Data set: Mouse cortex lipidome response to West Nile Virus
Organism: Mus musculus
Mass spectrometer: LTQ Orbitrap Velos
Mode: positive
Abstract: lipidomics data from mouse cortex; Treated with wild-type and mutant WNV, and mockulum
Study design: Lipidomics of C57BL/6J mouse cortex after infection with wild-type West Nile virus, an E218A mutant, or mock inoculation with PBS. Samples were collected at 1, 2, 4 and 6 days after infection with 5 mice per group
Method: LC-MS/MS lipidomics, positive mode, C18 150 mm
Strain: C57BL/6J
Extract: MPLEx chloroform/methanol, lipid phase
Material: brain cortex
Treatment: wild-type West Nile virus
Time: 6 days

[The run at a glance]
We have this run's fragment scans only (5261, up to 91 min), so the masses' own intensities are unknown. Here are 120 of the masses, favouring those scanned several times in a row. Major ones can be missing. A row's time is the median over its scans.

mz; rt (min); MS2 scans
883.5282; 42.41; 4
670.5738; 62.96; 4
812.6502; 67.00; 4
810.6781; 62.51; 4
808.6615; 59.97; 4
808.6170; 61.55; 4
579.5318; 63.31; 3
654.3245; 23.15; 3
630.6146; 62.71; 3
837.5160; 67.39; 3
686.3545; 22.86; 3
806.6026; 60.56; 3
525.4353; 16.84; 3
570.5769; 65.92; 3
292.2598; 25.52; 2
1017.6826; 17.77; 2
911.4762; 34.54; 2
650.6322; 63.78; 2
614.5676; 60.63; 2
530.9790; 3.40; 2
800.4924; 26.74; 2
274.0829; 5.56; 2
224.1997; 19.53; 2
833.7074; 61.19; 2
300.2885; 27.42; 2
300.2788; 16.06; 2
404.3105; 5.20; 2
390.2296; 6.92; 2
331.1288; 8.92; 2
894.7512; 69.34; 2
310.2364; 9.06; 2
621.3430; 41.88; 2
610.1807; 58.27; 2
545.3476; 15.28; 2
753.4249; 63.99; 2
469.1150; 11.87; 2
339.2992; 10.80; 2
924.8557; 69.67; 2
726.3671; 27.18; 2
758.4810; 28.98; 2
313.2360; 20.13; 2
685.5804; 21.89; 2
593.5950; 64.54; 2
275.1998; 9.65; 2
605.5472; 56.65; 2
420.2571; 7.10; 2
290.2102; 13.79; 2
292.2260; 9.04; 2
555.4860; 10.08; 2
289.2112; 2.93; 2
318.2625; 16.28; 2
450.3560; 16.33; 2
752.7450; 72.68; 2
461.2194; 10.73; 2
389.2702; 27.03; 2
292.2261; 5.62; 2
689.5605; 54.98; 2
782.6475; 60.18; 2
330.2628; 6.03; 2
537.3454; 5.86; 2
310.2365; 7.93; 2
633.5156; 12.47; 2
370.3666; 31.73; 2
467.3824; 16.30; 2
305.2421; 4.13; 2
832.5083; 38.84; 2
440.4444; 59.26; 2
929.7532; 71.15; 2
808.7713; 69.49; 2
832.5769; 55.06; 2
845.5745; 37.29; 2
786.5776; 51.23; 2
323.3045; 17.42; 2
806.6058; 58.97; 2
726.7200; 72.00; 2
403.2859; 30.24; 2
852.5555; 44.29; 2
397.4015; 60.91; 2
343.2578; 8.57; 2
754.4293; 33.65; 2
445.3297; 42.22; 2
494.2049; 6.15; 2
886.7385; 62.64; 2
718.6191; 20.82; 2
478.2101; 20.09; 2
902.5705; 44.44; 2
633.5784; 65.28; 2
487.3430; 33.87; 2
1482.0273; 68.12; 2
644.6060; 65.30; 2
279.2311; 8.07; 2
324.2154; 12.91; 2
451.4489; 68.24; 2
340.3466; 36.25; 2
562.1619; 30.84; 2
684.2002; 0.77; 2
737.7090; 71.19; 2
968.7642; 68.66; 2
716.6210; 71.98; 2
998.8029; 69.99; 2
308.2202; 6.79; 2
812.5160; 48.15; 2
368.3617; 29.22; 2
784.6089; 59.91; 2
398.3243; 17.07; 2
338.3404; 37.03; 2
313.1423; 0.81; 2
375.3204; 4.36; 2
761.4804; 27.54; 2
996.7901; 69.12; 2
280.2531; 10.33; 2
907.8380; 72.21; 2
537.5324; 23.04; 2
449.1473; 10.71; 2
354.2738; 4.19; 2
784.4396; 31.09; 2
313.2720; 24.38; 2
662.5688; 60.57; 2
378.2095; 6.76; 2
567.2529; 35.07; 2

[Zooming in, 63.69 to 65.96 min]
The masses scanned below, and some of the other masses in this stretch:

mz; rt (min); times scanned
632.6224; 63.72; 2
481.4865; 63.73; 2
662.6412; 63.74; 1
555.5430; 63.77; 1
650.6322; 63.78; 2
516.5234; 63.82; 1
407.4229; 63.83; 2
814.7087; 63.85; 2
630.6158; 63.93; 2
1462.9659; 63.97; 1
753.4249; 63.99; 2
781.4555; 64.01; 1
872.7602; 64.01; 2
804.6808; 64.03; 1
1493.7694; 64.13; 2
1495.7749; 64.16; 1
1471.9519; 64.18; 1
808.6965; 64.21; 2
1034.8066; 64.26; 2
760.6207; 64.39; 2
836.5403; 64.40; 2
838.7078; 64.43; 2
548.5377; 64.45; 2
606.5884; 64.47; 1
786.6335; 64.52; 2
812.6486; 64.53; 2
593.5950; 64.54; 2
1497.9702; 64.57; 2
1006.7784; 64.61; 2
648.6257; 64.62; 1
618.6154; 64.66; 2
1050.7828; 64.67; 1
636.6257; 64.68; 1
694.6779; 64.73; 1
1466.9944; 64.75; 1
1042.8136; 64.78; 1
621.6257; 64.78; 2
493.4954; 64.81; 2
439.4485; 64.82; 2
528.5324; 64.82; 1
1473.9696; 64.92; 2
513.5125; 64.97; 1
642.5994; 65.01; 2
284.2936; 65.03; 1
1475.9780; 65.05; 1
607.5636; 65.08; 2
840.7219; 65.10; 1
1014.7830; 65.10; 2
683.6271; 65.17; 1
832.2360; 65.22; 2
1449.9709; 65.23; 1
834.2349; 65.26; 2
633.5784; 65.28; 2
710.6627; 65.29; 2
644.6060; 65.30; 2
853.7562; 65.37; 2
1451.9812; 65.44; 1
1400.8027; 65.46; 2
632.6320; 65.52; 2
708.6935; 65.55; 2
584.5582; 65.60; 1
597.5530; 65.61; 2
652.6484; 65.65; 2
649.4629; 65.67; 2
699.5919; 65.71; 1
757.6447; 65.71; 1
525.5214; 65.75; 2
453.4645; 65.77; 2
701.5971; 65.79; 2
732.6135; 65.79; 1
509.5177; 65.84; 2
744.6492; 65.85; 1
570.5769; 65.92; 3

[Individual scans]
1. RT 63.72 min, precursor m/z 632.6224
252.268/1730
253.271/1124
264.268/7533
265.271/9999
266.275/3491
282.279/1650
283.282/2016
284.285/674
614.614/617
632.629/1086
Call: Ion formula probably C42H80NO2+. The selected precursor is its M+2 isotope peak.

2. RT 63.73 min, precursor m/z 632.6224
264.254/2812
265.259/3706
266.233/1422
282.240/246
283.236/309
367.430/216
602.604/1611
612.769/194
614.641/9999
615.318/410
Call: Ion formula probably C42H80NO2+. The selected precursor is its M+2 isotope peak.

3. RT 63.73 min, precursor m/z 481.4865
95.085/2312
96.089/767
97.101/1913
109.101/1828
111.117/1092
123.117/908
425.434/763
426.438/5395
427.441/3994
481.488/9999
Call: Small ions: 123.117 C9H15+, 111.117 C8H15+, 109.101 C8H13+, 97.101 C7H13+, 95.085 C7H11+.

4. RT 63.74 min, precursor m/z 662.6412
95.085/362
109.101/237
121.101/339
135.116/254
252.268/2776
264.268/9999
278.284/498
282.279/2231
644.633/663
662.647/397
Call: The fragments point to ceramide: Cer 18:1;O2/25:1, C43H83NO3, [M+H]+. Double-bond positions are not determined.
Peaks: m/z 252.268 C17H34N+; m/z 264.268 C18H34N+; m/z 278.284 C19H36N+; m/z 282.279 C18H36NO+; m/z 644.633 C43H82NO2+ (loss of H2O); m/z 662.647 C43H84NO3+ (precursor)

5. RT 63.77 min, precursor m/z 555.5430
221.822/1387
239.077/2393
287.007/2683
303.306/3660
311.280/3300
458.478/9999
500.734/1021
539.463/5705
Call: Ion formula probably C34H71N2O3+. Another ion of the same compound would help confirm this.

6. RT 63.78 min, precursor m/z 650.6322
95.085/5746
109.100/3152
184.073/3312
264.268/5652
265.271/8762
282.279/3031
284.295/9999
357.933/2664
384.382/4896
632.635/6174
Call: Small ions: 95.085 C7H11+.

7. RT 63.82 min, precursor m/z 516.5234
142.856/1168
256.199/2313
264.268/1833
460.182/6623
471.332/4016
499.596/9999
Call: Ion formula probably C32H68NO3+. The selected precursor is its M+2 isotope peak.

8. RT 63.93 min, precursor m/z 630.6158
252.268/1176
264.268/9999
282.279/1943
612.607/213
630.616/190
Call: A weak lead: Cer 42:2;O2, C42H81NO3, [M+H-H2O]+.
Peaks: m/z 252.268 C17H34N+; m/z 264.268 C18H34N+; m/z 282.279 C18H36NO+; m/z 630.616 C42H80NO2+ (precursor)

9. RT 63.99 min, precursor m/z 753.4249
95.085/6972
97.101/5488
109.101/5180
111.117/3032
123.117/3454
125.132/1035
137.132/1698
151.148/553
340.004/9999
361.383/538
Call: Small ions: 151.148 C11H19+, 137.132 C10H17+, 125.132 C9H17+, 123.117 C9H15+, 111.117 C8H15+, 109.101 C8H13+, 97.101 C7H13+, 95.085 C7H11+.

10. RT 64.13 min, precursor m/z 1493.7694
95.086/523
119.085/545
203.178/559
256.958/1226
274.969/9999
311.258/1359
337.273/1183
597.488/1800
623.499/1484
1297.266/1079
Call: Small ions: 119.085 C9H11+, 95.086 C7H11+.

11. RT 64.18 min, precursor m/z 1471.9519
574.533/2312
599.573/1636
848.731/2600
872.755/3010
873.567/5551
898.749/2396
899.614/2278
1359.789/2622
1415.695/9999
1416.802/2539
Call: Ion formula probably C81H142NaO17P2+. A better scan would help confirm this. Some main peaks are unassigned, so the spectrum may be mixed.

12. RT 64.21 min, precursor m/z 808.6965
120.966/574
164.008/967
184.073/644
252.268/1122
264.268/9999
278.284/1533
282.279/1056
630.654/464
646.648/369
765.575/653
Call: Ion C49H94NO7+, likely [M+H-H2O]+ of C49H95NO8; structure open.
Peaks: m/z 252.268 C17H34N+; m/z 264.268 C18H34N+; m/z 278.284 C19H36N+; m/z 282.279 C18H36NO+; m/z 630.654 C43H84NO+

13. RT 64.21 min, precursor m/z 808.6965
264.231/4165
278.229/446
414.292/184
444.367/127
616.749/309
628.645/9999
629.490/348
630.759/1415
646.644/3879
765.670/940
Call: Ion formula C49H94NO7+; adduct and structure open. A better scan would help confirm this.

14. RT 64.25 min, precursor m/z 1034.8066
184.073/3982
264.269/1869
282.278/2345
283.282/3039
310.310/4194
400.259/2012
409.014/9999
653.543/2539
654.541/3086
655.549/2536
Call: Not annotated.

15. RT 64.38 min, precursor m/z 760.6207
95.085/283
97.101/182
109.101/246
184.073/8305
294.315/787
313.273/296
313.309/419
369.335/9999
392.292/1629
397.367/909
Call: Lipid: PC O-35:1 (C43H86NO7P, [M+H]+). Sum composition; the individual chains are not resolved.
Peaks: m/z 184.073 C5H15NO4P+; m/z 294.315 C20H40N+; m/z 313.309 C20H41O2+; m/z 369.335 C23H45O3+; m/z 392.292 C20H43NO4P+; m/z 397.367 C25H49O3+

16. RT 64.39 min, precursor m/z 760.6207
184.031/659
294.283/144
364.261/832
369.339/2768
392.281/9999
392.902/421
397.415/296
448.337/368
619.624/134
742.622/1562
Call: Ion C43H87NO7P+, likely [M+H]+ of C43H86NO7P; structure open. Likely class: Glycerophospholipids. A better scan would help confirm this.
Peaks: m/z 364.261 C18H39NO4P+; m/z 369.339 C26H43N+•; m/z 392.281 C23H38NO4+

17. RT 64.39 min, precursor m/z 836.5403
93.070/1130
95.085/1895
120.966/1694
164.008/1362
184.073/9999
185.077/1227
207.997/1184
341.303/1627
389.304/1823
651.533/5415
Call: [M+H]+ of PS 40:6, C46H78NO10P.
Peaks: m/z 93.070 C7H9+; m/z 95.085 C7H11+; m/z 184.073 C5H15NO4P+; m/z 341.303 C21H41O3+; m/z 389.304 C25H41O3+

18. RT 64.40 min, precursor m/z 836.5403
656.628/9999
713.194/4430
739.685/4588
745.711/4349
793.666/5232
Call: Ion formula C46H79NO10P+; adduct and structure open. A better scan would help confirm this.

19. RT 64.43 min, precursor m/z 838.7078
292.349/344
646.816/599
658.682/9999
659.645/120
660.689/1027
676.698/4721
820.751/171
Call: Ion C50H96NO8+, likely [M+H]+ of C50H95NO8; structure open. Likely class: Sphingolipids. A better scan would help confirm this.
Peaks: m/z 658.682 C45H88NO+; m/z 676.698 C45H90NO2+

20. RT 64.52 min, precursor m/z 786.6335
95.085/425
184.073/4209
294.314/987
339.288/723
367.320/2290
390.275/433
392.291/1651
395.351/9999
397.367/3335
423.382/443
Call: A weak lead: PE O-40:2, C45H88NO7P, [M+H]+.
Peaks: m/z 95.085 C7H11+; m/z 184.073 C5H15NO4P+; m/z 294.314 C20H40N+; m/z 339.288 C21H39O3+; m/z 367.320 C23H43O3+; m/z 390.275 C20H41NO4P+; m/z 392.291 C20H43NO4P+; m/z 395.351 C25H47O3+; m/z 397.367 C25H49O3+; m/z 423.382 C27H51O3+

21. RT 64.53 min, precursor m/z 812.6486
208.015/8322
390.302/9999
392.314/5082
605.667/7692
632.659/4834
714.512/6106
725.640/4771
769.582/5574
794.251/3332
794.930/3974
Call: A weak lead: PE 42:1, C47H92NO8P, [M+H-H2O]+.

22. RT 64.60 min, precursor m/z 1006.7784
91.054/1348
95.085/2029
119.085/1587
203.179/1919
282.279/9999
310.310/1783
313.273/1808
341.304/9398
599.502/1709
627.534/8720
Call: Ion formula probably C59H109NO9P+.
Peaks: m/z 91.054 C7H7+; m/z 95.085 C7H11+; m/z 119.085 C9H11+; m/z 203.179 C15H23+; m/z 282.279 C18H36NO+; m/z 310.310 C20H40NO+; m/z 313.273 C19H37O3+; m/z 341.304 C21H41O3+; m/z 599.502 C39H67O4+; m/z 627.534 C41H71O4+
Possible structures for C59H108NO9P [M+H]+ (probability): CCCCCC=CCC=CCC=CCC=CCCCC(=O)OC(COC(=O)CCCCCCCCCCCCCCCCC)COP(=O)(O)OCCNC(=O)CCCCCCCCCCCCCCC 25%; CCCCCC=CCC=CCC=CCC=CCCCC(=O)OCC(COP(=O)(O)OCCNC(=O)CCCCCCCCCCCCCCC)OC(=O)CCCCCCCCCCCCCCCCC 20%; something else 55%

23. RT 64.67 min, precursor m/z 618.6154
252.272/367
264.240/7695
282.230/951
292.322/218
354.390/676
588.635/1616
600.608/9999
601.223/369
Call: Ion formula probably C41H80NO2+.
Peaks: m/z 600.608 C41H78NO+ (loss of H2O)

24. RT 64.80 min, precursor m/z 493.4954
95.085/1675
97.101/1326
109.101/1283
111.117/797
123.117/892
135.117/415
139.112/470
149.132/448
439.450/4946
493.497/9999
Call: Ranked ion formulas (unconfirmed): C33H65O2+, score 0.88. Under C33H65O2+: fragments: 439.450 C29H59O2+, 149.132 C11H17+, 139.112 C9H15O+, 135.117 C10H15+, 123.117 C9H15+, 111.117 C8H15+, 109.101 C8H13+, 97.101 C7H13+, 95.085 C7H11+.

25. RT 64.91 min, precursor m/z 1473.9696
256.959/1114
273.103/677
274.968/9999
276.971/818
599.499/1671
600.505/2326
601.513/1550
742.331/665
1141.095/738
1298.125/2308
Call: A weak lead: CL 72:7, C81H144O17P2, [M+Na]+. A better scan would help confirm this.
Peaks: m/z 274.968 C3H10NaO9P2+

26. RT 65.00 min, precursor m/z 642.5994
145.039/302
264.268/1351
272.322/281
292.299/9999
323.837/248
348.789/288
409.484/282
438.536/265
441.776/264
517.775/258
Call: Ion formula C39H80NO5+; adduct and structure open. A better scan would help confirm this.
Peaks: m/z 264.268 C18H34N+; m/z 292.299 C20H38N+

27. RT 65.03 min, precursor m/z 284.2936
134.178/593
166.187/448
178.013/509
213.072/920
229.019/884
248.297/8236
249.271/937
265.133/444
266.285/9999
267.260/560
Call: Ion formula C18H38NO+; adduct and structure open.
Peaks: m/z 266.285 C18H36N+ (loss of H2O)

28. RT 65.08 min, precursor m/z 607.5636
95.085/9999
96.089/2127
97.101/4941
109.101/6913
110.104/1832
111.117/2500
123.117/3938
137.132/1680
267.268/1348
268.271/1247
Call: Ion formula C39H75O4+; adduct and structure open. Likely class: Glycerolipids.
Peaks: m/z 95.085 C7H11+; m/z 97.101 C7H13+; m/z 109.101 C8H13+; m/z 111.117 C8H15+; m/z 123.117 C9H15+; m/z 137.132 C10H17+; m/z 267.268 C18H35O+

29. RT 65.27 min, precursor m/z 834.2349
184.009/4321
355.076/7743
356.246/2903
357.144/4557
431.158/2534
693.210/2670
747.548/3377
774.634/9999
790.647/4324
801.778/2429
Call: Reads as siloxane background ion. A better scan would help confirm this.

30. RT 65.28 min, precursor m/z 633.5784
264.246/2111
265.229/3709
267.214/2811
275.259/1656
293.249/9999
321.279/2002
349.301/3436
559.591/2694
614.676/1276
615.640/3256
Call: Ion formula probably C41H77O4+. A better scan would help confirm this.

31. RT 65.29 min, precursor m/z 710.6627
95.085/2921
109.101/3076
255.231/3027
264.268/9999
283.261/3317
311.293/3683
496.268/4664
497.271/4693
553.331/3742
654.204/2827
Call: Small ions: 109.101 C8H13+, 95.085 C7H11+.

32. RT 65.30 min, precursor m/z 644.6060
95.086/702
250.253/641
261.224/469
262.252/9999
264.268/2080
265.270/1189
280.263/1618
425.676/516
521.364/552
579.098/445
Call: Small ions: 95.086 C7H11+. Ranked ion formulas (unconfirmed): C41H78N3O2+, score 0.45.

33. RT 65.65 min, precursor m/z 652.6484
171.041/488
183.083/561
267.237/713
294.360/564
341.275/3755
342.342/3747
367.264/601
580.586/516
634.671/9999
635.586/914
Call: Ion formula probably C42H84NO3+. The selected precursor is its M+2 isotope peak.

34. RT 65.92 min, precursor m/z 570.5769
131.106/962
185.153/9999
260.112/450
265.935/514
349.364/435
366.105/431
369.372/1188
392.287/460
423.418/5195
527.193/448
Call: Ranked ion formulas (unconfirmed): C36H76NO3+, score 0.36.

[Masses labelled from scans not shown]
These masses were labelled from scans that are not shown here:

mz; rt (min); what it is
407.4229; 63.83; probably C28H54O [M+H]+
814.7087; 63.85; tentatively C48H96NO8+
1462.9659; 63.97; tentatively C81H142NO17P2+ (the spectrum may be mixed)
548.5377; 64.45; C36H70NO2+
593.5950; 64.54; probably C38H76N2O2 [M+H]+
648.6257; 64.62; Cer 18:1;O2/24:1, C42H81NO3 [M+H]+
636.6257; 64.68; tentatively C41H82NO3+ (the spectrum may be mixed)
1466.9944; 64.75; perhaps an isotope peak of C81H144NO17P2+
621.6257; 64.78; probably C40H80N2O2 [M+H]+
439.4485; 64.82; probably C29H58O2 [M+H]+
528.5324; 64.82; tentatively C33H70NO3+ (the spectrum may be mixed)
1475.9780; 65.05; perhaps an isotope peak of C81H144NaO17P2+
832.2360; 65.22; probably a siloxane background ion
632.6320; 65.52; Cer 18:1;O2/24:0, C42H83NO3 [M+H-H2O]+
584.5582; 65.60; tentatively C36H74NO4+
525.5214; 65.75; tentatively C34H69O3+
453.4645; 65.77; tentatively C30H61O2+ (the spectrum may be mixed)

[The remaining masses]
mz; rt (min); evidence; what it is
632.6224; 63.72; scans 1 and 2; perhaps an isotope peak of C42H80NO2+
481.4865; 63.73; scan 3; unknown
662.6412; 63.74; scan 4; Cer 18:1;O2/25:1, C43H83NO3 [M+H]+
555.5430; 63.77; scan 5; tentatively C34H71N2O3+
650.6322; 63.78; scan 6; unknown
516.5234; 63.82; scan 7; perhaps an isotope peak of C32H68NO3+
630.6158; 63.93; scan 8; tentatively Cer 42:2;O2, C42H81NO3 [M+H-H2O]+
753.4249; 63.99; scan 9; unknown
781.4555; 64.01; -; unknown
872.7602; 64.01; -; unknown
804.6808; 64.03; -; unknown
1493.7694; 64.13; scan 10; unknown
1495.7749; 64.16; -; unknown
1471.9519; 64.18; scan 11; tentatively C81H142NaO17P2+ (the spectrum may be mixed)
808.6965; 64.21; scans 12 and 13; probably C49H95NO8 [M+H-H2O]+
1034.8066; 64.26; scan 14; unknown
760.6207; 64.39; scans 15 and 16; PC O-35:1, C43H86NO7P [M+H]+
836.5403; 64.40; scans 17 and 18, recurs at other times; PS 40:6, C46H78NO10P [M+H]+ (perhaps background, or a peak's tail)
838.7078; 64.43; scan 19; probably C50H95NO8 [M+H]+
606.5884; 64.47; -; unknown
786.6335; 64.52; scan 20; tentatively PE O-40:2, C45H88NO7P [M+H]+
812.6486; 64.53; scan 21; tentatively PE 42:1, C47H92NO8P [M+H-H2O]+
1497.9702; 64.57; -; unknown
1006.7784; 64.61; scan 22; tentatively C59H109NO9P+
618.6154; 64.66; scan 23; tentatively C41H80NO2+
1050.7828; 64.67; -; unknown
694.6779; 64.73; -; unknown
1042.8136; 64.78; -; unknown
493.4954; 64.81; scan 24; unknown
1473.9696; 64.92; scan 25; tentatively CL 72:7, C81H144O17P2 [M+Na]+
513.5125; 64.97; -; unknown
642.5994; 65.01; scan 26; probably C39H80NO5+
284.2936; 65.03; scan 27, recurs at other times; C18H38NO+ (perhaps background, or a peak's tail)
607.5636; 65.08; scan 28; C39H75O4+
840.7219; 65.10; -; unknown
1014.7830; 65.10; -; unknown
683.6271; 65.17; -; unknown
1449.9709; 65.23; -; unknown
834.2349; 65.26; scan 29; probably a siloxane background ion
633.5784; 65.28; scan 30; tentatively C41H77O4+
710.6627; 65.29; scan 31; unknown
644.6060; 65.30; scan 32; unknown
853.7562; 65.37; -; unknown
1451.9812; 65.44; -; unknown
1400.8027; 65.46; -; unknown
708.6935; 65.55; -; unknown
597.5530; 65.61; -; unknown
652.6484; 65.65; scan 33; perhaps an isotope peak of C42H84NO3+
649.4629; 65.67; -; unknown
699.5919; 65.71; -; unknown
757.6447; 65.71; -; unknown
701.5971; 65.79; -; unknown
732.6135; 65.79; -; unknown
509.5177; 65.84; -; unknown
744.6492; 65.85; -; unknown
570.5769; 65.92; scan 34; unknown